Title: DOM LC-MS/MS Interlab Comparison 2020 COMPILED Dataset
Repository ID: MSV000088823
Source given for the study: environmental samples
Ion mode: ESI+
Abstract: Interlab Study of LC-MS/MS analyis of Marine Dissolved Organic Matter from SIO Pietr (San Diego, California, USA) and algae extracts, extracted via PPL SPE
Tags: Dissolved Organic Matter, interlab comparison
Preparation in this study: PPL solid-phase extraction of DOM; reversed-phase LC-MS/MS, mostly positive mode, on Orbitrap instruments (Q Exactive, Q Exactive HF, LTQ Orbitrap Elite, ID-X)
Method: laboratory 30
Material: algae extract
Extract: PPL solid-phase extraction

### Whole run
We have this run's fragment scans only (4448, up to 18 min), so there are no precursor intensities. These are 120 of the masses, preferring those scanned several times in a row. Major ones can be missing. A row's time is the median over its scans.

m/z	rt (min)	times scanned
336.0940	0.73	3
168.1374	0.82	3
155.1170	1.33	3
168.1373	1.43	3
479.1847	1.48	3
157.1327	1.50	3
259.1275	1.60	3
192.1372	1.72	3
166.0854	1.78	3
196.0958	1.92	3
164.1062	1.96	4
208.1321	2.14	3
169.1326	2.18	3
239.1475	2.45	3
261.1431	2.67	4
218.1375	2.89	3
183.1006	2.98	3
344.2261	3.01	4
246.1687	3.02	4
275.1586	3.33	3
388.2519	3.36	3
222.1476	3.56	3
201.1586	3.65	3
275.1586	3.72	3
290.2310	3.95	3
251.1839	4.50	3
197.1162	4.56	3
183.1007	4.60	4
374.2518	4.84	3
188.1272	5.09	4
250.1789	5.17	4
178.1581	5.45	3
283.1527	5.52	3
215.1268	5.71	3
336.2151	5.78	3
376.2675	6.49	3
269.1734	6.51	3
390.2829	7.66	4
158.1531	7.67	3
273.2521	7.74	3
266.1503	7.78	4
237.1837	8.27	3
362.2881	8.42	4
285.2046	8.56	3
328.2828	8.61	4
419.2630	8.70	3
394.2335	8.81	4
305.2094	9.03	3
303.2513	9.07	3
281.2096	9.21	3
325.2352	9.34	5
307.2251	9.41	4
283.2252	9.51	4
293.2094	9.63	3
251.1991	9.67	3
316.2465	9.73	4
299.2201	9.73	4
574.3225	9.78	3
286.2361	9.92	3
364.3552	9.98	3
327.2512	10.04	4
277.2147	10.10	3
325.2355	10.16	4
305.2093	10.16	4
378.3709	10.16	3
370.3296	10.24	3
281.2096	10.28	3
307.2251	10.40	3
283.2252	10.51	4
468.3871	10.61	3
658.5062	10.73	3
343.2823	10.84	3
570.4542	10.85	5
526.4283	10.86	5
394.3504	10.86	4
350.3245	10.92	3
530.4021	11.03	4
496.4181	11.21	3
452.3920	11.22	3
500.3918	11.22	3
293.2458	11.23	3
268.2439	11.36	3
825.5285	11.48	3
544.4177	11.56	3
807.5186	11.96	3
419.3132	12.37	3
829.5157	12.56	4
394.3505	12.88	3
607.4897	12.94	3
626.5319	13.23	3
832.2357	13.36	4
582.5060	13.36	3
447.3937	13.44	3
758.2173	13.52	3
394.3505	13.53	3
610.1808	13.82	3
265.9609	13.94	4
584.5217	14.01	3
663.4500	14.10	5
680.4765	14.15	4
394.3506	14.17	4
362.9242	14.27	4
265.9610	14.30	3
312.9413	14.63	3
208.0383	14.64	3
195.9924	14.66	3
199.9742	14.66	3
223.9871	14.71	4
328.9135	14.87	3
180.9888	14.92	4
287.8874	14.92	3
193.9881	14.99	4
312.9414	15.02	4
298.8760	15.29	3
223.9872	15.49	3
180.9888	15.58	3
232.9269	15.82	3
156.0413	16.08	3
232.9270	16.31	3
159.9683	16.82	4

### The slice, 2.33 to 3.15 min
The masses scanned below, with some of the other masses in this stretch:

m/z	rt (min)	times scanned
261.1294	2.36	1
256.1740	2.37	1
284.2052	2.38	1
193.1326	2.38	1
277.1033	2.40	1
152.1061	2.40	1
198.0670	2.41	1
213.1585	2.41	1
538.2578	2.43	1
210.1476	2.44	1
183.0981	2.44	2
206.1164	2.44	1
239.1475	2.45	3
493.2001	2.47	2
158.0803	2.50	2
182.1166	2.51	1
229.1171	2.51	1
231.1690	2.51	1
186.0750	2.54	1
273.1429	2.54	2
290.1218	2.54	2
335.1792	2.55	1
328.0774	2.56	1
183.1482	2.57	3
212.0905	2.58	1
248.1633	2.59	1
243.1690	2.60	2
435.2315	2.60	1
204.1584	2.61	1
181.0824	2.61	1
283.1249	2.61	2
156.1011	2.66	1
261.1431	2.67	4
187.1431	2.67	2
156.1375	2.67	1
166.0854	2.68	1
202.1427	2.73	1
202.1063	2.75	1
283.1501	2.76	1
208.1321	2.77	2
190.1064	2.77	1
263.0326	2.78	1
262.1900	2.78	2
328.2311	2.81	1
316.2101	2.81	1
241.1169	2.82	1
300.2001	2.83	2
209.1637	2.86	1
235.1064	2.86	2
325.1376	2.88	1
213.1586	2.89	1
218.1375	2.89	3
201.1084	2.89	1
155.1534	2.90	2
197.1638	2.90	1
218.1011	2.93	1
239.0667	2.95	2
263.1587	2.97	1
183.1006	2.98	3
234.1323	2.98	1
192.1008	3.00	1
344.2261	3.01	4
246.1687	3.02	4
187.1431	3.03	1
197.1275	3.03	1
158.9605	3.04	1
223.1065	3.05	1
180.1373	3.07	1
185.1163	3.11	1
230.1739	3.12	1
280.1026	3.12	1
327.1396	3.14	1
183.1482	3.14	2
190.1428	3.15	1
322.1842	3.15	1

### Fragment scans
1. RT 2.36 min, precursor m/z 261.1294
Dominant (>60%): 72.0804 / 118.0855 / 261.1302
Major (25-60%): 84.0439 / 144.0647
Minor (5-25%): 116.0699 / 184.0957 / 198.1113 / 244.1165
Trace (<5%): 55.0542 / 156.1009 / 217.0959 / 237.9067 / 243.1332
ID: Ion formula C10H22NaO6+; adduct and structure open. Another ion of the same compound would help confirm this. Much of the strong signal is not assigned to this ion.

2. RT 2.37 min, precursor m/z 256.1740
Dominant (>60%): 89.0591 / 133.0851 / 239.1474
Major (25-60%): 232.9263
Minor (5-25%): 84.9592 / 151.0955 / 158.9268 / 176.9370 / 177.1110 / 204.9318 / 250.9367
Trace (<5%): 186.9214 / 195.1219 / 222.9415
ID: [M+NH4]+ of C10H22O6; best candidate, uncertain: pentaethylene glycol, OCCOCCOCCOCCOCCO. Estimated probability 0.62. Class: Organooxygen compounds.
Peaks:
m/z 239.1474 C10H23O6+ loss of NH3
m/z 195.1219 C8H19O5+ loss of C2H7NO
m/z 177.1110 C8H17O4+
m/z 151.0955 C6H15O4+
m/z 133.0851 C6H13O3+
m/z 89.0591 C4H9O2+
Structure candidates for C10H22O6 [M+NH4]+, most likely first:
pentaethylene glycol, OCCOCCOCCOCCOCCO 62%
none of these 38%

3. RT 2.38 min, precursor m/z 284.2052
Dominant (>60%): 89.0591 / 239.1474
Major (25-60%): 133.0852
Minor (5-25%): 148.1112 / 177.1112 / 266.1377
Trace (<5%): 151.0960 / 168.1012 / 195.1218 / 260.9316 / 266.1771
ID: [M+NH4]+ of C12H26O6; best candidate, uncertain: 3,6,9,12,15-Pentaoxaheptadecan-1-ol, CCOCCOCCOCCOCCOCCO. Estimated probability 0.54. Class: Organooxygen compounds.
Peaks:
m/z 239.1474 C10H23O6+ loss of C2H7N
m/z 151.0960 C6H15O4+
m/z 133.0852 C6H13O3+
m/z 89.0591 C4H9O2+
Structure candidates for C12H26O6 [M+NH4]+, most likely first:
3,6,9,12,15-Pentaoxaheptadecan-1-ol, CCOCCOCCOCCOCCOCCO 54%
none of these 46%

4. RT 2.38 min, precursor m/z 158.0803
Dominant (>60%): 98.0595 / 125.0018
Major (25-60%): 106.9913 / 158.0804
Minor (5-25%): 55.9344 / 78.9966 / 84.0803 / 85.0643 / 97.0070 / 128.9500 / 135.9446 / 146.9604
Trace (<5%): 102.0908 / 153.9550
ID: Ion formula C7H12NO3+; adduct and structure open. Much of the strong signal is not assigned to this ion.

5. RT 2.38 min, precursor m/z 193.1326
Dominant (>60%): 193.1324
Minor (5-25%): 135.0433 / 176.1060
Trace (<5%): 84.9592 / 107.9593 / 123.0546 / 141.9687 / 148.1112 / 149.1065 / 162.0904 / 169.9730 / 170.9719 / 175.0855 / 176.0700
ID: Ion formula C11H17N2O+; adduct and structure open. Estimated probability 0.99.
Peaks:
m/z 193.1324 C11H17N2O+ precursor
m/z 176.1060 C11H14NO+ loss of NH3
m/z 162.0904 C10H12NO+ loss of CH5N
m/z 149.1065 C9H13N2+ loss of C2H4O
m/z 148.1112 C10H14N+ loss of CH3NO
m/z 123.0546 C6H7N2O+ loss of C5H10

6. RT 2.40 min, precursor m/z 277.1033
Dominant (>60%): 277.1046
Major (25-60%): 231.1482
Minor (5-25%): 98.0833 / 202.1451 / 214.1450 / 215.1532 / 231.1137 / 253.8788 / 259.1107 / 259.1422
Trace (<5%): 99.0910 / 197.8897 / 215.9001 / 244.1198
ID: Appears at about the same time as scan 2, and together they fit one molecule, C10H22O6, as [M+NH4]+ there and [M+K]+ here. That would make the ion C10H22KO6+.

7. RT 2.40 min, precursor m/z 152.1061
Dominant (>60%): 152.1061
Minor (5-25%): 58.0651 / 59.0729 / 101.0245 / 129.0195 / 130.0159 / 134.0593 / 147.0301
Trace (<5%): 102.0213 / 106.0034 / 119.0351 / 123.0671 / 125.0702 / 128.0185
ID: Ion formula probably C9H14NO+.

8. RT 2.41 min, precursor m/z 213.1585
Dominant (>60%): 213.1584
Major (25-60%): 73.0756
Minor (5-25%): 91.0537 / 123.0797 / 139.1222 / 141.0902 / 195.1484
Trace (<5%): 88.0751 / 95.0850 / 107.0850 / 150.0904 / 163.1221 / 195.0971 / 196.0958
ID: Ion formula C11H21N2O2+; adduct and structure open. Estimated probability 0.95.
Peaks:
m/z 213.1584 C11H21N2O2+ precursor
m/z 195.1484 C11H19N2O+ loss of H2O
m/z 163.1221 C10H15N2+
m/z 150.0904 C9H12NO+
m/z 141.0902 C8H13O2+ loss of C3H8N2
m/z 139.1222 C8H15N2+ loss of C3H6O2
m/z 123.0797 C8H11O+ loss of C3H10N2O
m/z 107.0850 C8H11+
m/z 95.0850 C7H11+
m/z 91.0537 C7H7+
m/z 88.0751 C4H10NO+
m/z 73.0756 C3H9N2+

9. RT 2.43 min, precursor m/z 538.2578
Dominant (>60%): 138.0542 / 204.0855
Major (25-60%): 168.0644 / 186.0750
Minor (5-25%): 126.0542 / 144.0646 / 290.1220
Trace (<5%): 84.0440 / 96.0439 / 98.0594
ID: Ion formula probably C22H40N3O12+. Another ion of the same compound would help confirm this. Estimated probability 0.64.
Peaks:
m/z 290.1220 C12H20NO7+
m/z 204.0855 C8H14NO5+
m/z 186.0750 C8H12NO4+
m/z 168.0644 C8H10NO3+
m/z 144.0646 C6H10NO3+
m/z 138.0542 C7H8NO2+
m/z 126.0542 C6H8NO2+

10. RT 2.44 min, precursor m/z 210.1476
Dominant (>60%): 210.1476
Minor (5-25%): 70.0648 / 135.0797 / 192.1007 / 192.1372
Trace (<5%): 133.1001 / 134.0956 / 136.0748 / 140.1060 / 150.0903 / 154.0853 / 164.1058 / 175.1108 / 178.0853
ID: Ion formula C12H20NO2+; adduct and structure open. Estimated probability 0.99.
Peaks:
m/z 210.1476 C12H20NO2+ precursor
m/z 192.1372 C12H18NO+ loss of H2O
m/z 175.1108 C12H15O+ loss of H2O + NH3
m/z 164.1058 C10H14NO+ loss of C2H6O
m/z 154.0853 C8H12NO2+ loss of C4H8
m/z 150.0903 C9H12NO+ loss of C3H8O
m/z 140.1060 C8H14NO+ loss of C4H6O
m/z 136.0748 C8H10NO+ loss of C4H10O
m/z 135.0797 C9H11O+ loss of C3H9NO
m/z 134.0956 C9H12N+ loss of C3H8O2
m/z 133.1001 C10H13+ loss of C2H7NO2
m/z 70.0648 C4H8N+

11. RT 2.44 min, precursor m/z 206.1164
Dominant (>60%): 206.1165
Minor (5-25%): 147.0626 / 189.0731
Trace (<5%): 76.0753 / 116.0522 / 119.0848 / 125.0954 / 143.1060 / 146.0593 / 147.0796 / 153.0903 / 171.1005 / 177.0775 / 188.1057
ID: Ion formula probably C12H16NO2+.

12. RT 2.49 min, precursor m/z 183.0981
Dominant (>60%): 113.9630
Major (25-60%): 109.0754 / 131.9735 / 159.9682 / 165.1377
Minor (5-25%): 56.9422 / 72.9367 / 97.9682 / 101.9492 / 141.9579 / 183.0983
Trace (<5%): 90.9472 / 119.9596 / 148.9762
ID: Likely inorganic or metal-containing ion. Estimated probability 0.80.

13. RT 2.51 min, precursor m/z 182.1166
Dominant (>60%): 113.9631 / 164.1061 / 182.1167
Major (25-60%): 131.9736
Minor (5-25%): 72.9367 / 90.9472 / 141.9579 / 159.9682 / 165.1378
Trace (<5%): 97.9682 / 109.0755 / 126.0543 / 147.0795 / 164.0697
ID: Ion formula probably C10H16NO2+.

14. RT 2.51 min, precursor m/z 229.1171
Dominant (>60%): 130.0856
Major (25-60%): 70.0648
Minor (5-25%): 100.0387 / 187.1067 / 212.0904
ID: [M+H]+ of C10H16N2O4; a weak lead is methyl 1-(2-acetamidoacetyl)pyrrolidine-2-carboxylate, COC(=O)C1CCCN1C(=O)CNC(C)=O or something close to it. Estimated probability 0.51. Class: Carboxylic acids and derivatives.
Peaks:
m/z 212.0904 C10H14NO4+ loss of NH3
m/z 187.1067 C8H15N2O3+ loss of C2H2O
m/z 130.0856 C6H12NO2+ loss of C4H5NO2
m/z 100.0387 C4H6NO2+
m/z 70.0648 C4H8N+
Structure candidates for C10H16N2O4 [M+H]+, most likely first:
methyl 1-(2-acetamidoacetyl)pyrrolidine-2-carboxylate, COC(=O)C1CCCN1C(=O)CNC(C)=O 36%
none of these 64%

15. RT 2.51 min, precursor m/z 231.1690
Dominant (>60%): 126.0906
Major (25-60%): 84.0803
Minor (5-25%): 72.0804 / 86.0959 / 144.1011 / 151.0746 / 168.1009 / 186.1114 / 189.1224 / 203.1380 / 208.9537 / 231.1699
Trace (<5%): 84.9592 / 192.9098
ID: Ion C11H23N2O3+, likely [M+H]+ of C11H22N2O3; structure open. Estimated probability 0.84.
Peaks:
m/z 231.1699 C11H23N2O3+ precursor
m/z 203.1380 C9H19N2O3+ loss of C2H4
m/z 189.1224 C8H17N2O3+ loss of C3H6
m/z 186.1114 C9H16NO3+ loss of C2H7N
m/z 168.1009 C9H14NO2+
m/z 144.1011 C7H14NO2+ loss of C4H9NO
m/z 126.0906 C7H12NO+
m/z 86.0959 C5H12N+
m/z 84.0803 C5H10N+
m/z 72.0804 C4H10N+

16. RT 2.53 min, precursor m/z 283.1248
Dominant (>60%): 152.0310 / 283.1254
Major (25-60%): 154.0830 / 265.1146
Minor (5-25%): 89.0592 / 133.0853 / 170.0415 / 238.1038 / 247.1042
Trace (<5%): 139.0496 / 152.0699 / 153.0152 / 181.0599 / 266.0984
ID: [M+Na]+ of C11H20N2O5; a weak lead is gamma-Glutamylleucine, CC(C)CC(NC(=O)CCC(N)C(=O)O)C(=O)O or something close to it. Estimated probability 0.53. Class: Carboxylic acids and derivatives.
Peaks:
m/z 283.1254 C11H20N2NaO5+ precursor
m/z 266.0984 C11H17NNaO5+ loss of NH3
m/z 265.1146 C11H18N2NaO4+ loss of H2O
m/z 238.1038 C10H17NNaO4+ loss of CH3NO
m/z 181.0599 C8H9N2O3+
m/z 170.0415 C5H9NNaO4+
m/z 154.0830 C6H13NNaO2+
m/z 153.0152 C5H6NaO4+
m/z 152.0699 C8H10NO2+
m/z 152.0310 C5H7NNaO3+
m/z 139.0496 C6H7N2O2+
m/z 133.0853 C6H13O3+
m/z 89.0592 C4H9O2+
Structure candidates for C11H20N2O5 [M+Na]+, most likely first:
gamma-Glutamylleucine, CC(C)CC(NC(=O)CCC(N)C(=O)O)C(=O)O 14%
gamma-Glu-Ile, CCC(C)C(NC(=O)CCC(N)C(=O)O)C(=O)O 5%
none of these 81%

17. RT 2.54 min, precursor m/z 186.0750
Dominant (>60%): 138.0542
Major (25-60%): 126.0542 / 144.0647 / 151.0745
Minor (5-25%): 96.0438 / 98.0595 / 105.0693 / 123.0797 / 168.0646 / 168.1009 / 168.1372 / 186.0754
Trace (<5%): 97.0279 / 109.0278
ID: Ion C8H12NO4+, likely [M+H-2H2O]+ of C8H15NO6; structure open. Estimated probability 0.84.
Peaks:
m/z 186.0754 C8H12NO4+ precursor
m/z 168.0646 C8H10NO3+ loss of H2O
m/z 144.0647 C6H10NO3+ loss of C2H2O
m/z 138.0542 C7H8NO2+ loss of CH4O2
m/z 126.0542 C6H8NO2+ loss of C2H4O2
m/z 109.0278 C6H5O2+ loss of C2H7NO2
m/z 98.0595 C5H8NO+ loss of C3H4O3
m/z 97.0279 C5H5O2+ loss of C3H7NO2
m/z 96.0438 C5H6NO+ loss of C3H6O3

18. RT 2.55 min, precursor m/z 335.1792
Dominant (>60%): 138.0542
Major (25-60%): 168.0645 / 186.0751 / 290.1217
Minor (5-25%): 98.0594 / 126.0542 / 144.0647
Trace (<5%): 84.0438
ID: Ion formula probably C14H27N2O7+. Estimated probability 0.77. Class: Organooxygen compounds.
Peaks:
m/z 290.1217 C12H20NO7+ loss of C2H7N
m/z 186.0751 C8H12NO4+
m/z 168.0645 C8H10NO3+
m/z 144.0647 C6H10NO3+
m/z 138.0542 C7H8NO2+
m/z 126.0542 C6H8NO2+
m/z 98.0594 C5H8NO+

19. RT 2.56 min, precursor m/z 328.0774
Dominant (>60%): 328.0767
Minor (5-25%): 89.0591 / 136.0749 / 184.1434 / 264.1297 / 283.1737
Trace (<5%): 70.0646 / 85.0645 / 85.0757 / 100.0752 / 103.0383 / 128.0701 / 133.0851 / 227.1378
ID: Ion formula probably C15H15NNaO6+. Another ion of the same compound would help confirm this. Estimated probability 0.87.
Peaks:
m/z 328.0767 C15H15NNaO6+ precursor
m/z 136.0749 C8H10NO+
m/z 128.0701 C6H10NO2+
m/z 103.0383 C4H7O3+
m/z 100.0752 C5H10NO+
m/z 89.0591 C4H9O2+
m/z 85.0645 C5H9O+
m/z 70.0646 C4H8N+

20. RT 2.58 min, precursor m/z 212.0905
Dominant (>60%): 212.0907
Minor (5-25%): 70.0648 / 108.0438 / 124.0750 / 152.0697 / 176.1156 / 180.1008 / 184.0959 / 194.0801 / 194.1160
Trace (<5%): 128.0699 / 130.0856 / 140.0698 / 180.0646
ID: Comes out with scan 14, and together they fit one molecule, C10H16N2O4, as [M+H]+ there and [M+H-NH3]+ here. The ion is then C10H14NO4+.
Peaks:
m/z 212.0907 C10H14NO4+ precursor
m/z 194.0801 C10H12NO3+ loss of H2O
m/z 184.0959 C9H14NO3+ loss of CO
m/z 180.0646 C9H10NO3+ loss of CH4O
m/z 152.0697 C8H10NO2+ loss of C2H4O2
m/z 140.0698 C7H10NO2+ loss of C3H4O2
m/z 130.0856 C6H12NO2+ loss of C4H2O2
m/z 128.0699 C6H10NO2+ loss of C4H4O2
m/z 124.0750 C7H10NO+ loss of C3H4O3
m/z 108.0438 C6H6NO+
m/z 70.0648 C4H8N+

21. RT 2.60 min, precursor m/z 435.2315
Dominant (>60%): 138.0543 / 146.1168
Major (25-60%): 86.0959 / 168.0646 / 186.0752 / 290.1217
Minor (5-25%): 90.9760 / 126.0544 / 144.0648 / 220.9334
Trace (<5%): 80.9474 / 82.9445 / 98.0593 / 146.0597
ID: Ion C19H35N2O9+, likely [M+H]+ of C19H34N2O9; structure open. Estimated probability 0.95. Class: Organooxygen compounds.
Peaks:
m/z 290.1217 C12H20NO7+
m/z 186.0752 C8H12NO4+
m/z 168.0646 C8H10NO3+
m/z 146.1168 C7H16NO2+
m/z 144.0648 C6H10NO3+
m/z 138.0543 C7H8NO2+
m/z 126.0544 C6H8NO2+
m/z 86.0959 C5H12N+

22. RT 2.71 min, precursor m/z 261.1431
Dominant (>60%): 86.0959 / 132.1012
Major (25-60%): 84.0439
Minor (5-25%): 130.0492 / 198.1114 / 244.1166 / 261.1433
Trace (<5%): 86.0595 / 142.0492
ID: Comes out with scan 16, and the two masses fit one molecule, C11H20N2O5, as [M+Na]+ there and [M+H]+ here. Level 2: gamma-Glutamylleucine | C11H20N2O5 | [M+H]+ | CC(C)CC(NC(=O)CCC(N)C(=O)O)C(=O)O A positional isomer or stereoisomer could give the same spectrum. Belongs to Organic acids and derivatives / Carboxylic acids and derivatives.
Peaks:
m/z 261.1433 C11H21N2O5+ precursor
m/z 244.1166 C11H18NO5+ loss of NH3
m/z 198.1114 C10H16NO3+ loss of CH5NO2
m/z 142.0492 C6H8NO3+
m/z 132.1012 C6H14NO2+
m/z 130.0492 C5H8NO3+
m/z 86.0959 C5H12N+
m/z 86.0595 C4H8NO+
m/z 84.0439 C4H6NO+

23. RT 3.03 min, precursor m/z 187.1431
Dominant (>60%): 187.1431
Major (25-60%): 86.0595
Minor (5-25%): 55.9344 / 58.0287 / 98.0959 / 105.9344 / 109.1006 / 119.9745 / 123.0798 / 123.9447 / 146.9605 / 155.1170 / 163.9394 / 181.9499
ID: Ion C9H19N2O2+, likely [M+H]+ of C9H18N2O2; structure open. Estimated probability 0.83.
Peaks:
m/z 187.1431 C9H19N2O2+ precursor
m/z 155.1170 C8H15N2O+ loss of CH4O
m/z 123.0798 C8H11O+
m/z 109.1006 C8H13+ loss of CH6N2O2
m/z 98.0959 C6H12N+ loss of C3H7NO2
m/z 86.0595 C4H8NO+
m/z 58.0287 C2H4NO+
Structure candidates for C9H18N2O2 [M+H]+, most likely first:
Dimethyl pimelimidate, COC(=N)CCCCCC(=N)OC 12%
none of these 88%

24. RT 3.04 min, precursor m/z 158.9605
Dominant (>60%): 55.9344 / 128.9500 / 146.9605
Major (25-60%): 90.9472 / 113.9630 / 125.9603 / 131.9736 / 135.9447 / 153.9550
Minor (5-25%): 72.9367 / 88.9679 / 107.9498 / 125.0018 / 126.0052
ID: Likely inorganic or metal-containing ion. Estimated probability 0.80.

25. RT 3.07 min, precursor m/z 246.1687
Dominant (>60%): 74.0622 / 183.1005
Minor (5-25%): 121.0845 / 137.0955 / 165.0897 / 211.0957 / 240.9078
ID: Ion formula probably C12H24NO4+. Estimated probability 0.87.
Peaks:
m/z 183.1005 C10H15O3+
m/z 165.0897 C10H13O2+
m/z 137.0955 C9H13O+
m/z 121.0845 C5H13O3+

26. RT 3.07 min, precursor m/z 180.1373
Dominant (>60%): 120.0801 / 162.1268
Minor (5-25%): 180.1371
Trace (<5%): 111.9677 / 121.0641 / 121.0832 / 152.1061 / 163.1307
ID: Ion formula C11H18NO+; adduct and structure open. Estimated probability 1.00.
Peaks:
m/z 180.1371 C11H18NO+ precursor
m/z 162.1268 C11H16N+ loss of H2O
m/z 121.0641 C8H9O+ loss of C3H9N
m/z 120.0801 C8H10N+ loss of C3H8O

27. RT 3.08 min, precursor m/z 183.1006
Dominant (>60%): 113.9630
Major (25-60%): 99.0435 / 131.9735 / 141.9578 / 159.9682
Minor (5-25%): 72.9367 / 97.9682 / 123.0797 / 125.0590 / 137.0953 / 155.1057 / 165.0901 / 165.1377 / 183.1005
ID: Ion formula probably C10H15O3+. May be an in-source fragment. Much of the strong signal is not assigned to this ion.

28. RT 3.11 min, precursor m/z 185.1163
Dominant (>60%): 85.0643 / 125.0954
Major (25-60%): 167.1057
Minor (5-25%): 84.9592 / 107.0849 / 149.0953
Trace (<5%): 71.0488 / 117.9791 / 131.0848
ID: Ion formula C10H17O3+; adduct and structure open. Estimated probability 1.00.
Peaks:
m/z 167.1057 C10H15O2+ loss of H2O
m/z 149.0953 C10H13O+ loss of 2 H2O
m/z 125.0954 C8H13O+ loss of C2H4O2
m/z 107.0849 C8H11+ loss of C2H6O3
m/z 85.0643 C5H9O+

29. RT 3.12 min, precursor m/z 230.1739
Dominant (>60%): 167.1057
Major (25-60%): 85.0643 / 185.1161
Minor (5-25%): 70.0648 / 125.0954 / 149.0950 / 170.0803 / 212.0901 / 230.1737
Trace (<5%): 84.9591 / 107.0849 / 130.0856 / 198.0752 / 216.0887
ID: Ion formula C12H24NO3+; adduct and structure open. Estimated probability 0.99.
Peaks:
m/z 230.1737 C12H24NO3+ precursor
m/z 185.1161 C10H17O3+ loss of C2H7N
m/z 167.1057 C10H15O2+
m/z 149.0950 C10H13O+
m/z 125.0954 C8H13O+
m/z 85.0643 C5H9O+

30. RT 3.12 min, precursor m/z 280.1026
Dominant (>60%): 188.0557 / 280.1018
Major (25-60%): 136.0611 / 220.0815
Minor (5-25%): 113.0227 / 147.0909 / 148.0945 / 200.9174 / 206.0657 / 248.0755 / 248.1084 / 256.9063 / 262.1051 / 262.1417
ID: Ion C11H14N5O4+, likely [M+H]+ of C11H13N5O4; structure open. Estimated probability 0.94. Class: Carboxylic acids and derivatives.
Peaks:
m/z 280.1018 C11H14N5O4+ precursor
m/z 248.0755 C10H10N5O3+ loss of CH4O
m/z 220.0815 C9H10N5O2+ loss of C2H4O2
m/z 206.0657 C8H8N5O2+ loss of C3H6O2
m/z 188.0557 C8H6N5O+ loss of C3H8O3
m/z 147.0909 C9H11N2+
m/z 136.0611 C5H6N5+
m/z 113.0227 C5H5O3+
Structure candidates for C11H13N5O4 [M+H]+, most likely first:
COC(=O)CC(Nc1ncnc2nc[nH]c12)C(=O)OC (in silico) 17%
none of these 83%

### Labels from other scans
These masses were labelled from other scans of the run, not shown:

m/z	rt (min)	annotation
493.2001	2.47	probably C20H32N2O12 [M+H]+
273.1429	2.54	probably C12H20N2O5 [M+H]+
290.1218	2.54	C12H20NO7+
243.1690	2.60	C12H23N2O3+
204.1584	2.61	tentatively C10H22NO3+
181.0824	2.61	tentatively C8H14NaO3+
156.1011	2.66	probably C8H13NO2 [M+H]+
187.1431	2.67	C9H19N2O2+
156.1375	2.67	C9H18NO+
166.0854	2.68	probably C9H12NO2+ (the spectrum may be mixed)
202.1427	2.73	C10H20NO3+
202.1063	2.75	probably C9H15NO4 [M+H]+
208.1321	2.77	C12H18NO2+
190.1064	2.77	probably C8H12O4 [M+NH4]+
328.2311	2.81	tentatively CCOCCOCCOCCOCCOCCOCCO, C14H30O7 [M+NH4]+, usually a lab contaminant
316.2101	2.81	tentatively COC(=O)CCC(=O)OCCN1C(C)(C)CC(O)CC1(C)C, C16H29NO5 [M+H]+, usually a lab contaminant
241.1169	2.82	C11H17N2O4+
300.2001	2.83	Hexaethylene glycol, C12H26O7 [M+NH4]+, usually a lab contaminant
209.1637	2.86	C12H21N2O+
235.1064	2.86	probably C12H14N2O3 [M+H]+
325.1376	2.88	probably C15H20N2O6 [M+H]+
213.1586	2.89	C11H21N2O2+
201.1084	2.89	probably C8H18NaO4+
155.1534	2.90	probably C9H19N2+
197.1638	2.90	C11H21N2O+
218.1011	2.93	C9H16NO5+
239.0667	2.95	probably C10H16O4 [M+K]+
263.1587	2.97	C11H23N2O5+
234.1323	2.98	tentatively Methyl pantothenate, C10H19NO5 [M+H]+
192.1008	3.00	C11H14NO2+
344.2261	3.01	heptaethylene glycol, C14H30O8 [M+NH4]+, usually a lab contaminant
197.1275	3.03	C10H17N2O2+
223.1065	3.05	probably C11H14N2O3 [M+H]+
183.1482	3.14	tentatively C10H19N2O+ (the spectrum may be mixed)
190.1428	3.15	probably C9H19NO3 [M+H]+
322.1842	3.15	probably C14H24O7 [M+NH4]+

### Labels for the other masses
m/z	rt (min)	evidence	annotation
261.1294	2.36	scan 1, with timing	probably [M+Na]+ of the molecule that gives 256.1740 (tentatively pentaethylene glycol), usually a lab contaminant
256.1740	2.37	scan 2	tentatively pentaethylene glycol, C10H22O6 [M+NH4]+, usually a lab contaminant
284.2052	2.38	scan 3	tentatively 3,6,9,12,15-Pentaoxaheptadecan-1-ol, C12H26O6 [M+NH4]+, usually a lab contaminant
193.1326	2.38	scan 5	C11H17N2O+
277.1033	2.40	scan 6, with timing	probably [M+K]+ of the molecule that gives 256.1740 (tentatively pentaethylene glycol), usually a lab contaminant
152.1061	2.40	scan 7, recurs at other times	tentatively C9H14NO+ (perhaps background, or a peak's tail)
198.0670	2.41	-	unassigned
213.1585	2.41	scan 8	C11H21N2O2+
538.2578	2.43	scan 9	tentatively C22H40N3O12+
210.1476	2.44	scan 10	C12H20NO2+
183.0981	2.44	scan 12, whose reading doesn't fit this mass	unassigned
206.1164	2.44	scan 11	tentatively C12H16NO2+
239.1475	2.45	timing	probably [M+H]+ of the molecule that gives 256.1740 (tentatively pentaethylene glycol), usually a lab contaminant
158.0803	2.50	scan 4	probably C7H12NO3+ (the spectrum may be mixed)
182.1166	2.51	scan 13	tentatively C10H16NO2+
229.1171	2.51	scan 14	tentatively methyl 1-(2-acetamidoacetyl)pyrrolidine-2-carboxylate or an isomer, C10H16N2O4 [M+H]+
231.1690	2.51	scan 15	probably C11H22N2O3 [M+H]+
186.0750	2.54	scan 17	probably C8H15NO6 [M+H-2H2O]+
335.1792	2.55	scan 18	tentatively C14H27N2O7+
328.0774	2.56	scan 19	tentatively C15H15NNaO6+
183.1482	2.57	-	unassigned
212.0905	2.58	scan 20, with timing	probably [M+H-NH3]+ of the molecule that gives 229.1171 (C10H16N2O4)
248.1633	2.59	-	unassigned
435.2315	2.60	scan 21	probably C19H34N2O9 [M+H]+
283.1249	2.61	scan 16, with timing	probably [M+Na]+ of the molecule that gives 261.1431 (putatively gamma-Glutamylleucine or an isomer)
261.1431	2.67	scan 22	putatively gamma-Glutamylleucine or an isomer, C11H20N2O5 [M+H]+
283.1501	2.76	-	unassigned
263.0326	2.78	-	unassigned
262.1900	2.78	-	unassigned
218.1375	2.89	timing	probably [M+NH4]+ of the molecule that gives 239.0667 (C10H16O4)
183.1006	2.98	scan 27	tentatively C10H15O3+ (the spectrum may be mixed)
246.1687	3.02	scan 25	tentatively C12H24NO4+
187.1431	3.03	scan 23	probably C9H18N2O2 [M+H]+
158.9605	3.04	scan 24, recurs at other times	probably an inorganic or metal-containing ion (perhaps background, or a peak's tail)
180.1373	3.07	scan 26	C11H18NO+
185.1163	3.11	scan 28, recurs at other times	C10H17O3+ (perhaps background, or a peak's tail)
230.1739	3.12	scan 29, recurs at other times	C12H24NO3+ (perhaps background, or a peak's tail)
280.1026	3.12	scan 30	probably C11H13N5O4 [M+H]+
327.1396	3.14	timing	probably [M+Na]+ of the molecule that gives 322.1842 (C14H24O7)

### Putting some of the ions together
- At 2.37 min, 4 masses probably come from one molecule, tentatively pentaethylene glycol (C10H22O6), usually a lab contaminant: 256.1740 [M+NH4]+, 239.1475 [M+H]+, 261.1294 [M+Na]+ and 277.1033 [M+K]+.
- At 2.51 min, 2 masses probably come from one molecule, tentatively methyl 1-(2-acetamidoacetyl)pyrrolidine-2-carboxylate or an isomer (C10H16N2O4): 229.1171 [M+H]+ and 212.0905 [M+H-NH3]+.
- At 2.67 min, 2 masses probably come from one molecule, putatively gamma-Glutamylleucine or an isomer (C11H20N2O5): 261.1431 [M+H]+ and 283.1249 [M+Na]+.
- At 2.95 min, 2 masses probably come from one molecule, C10H16O4: 239.0667 [M+K]+ and 218.1375 [M+NH4]+.
- At 3.15 min, 2 masses probably come from one molecule, C14H24O7: 322.1842 [M+NH4]+ and 327.1396 [M+Na]+.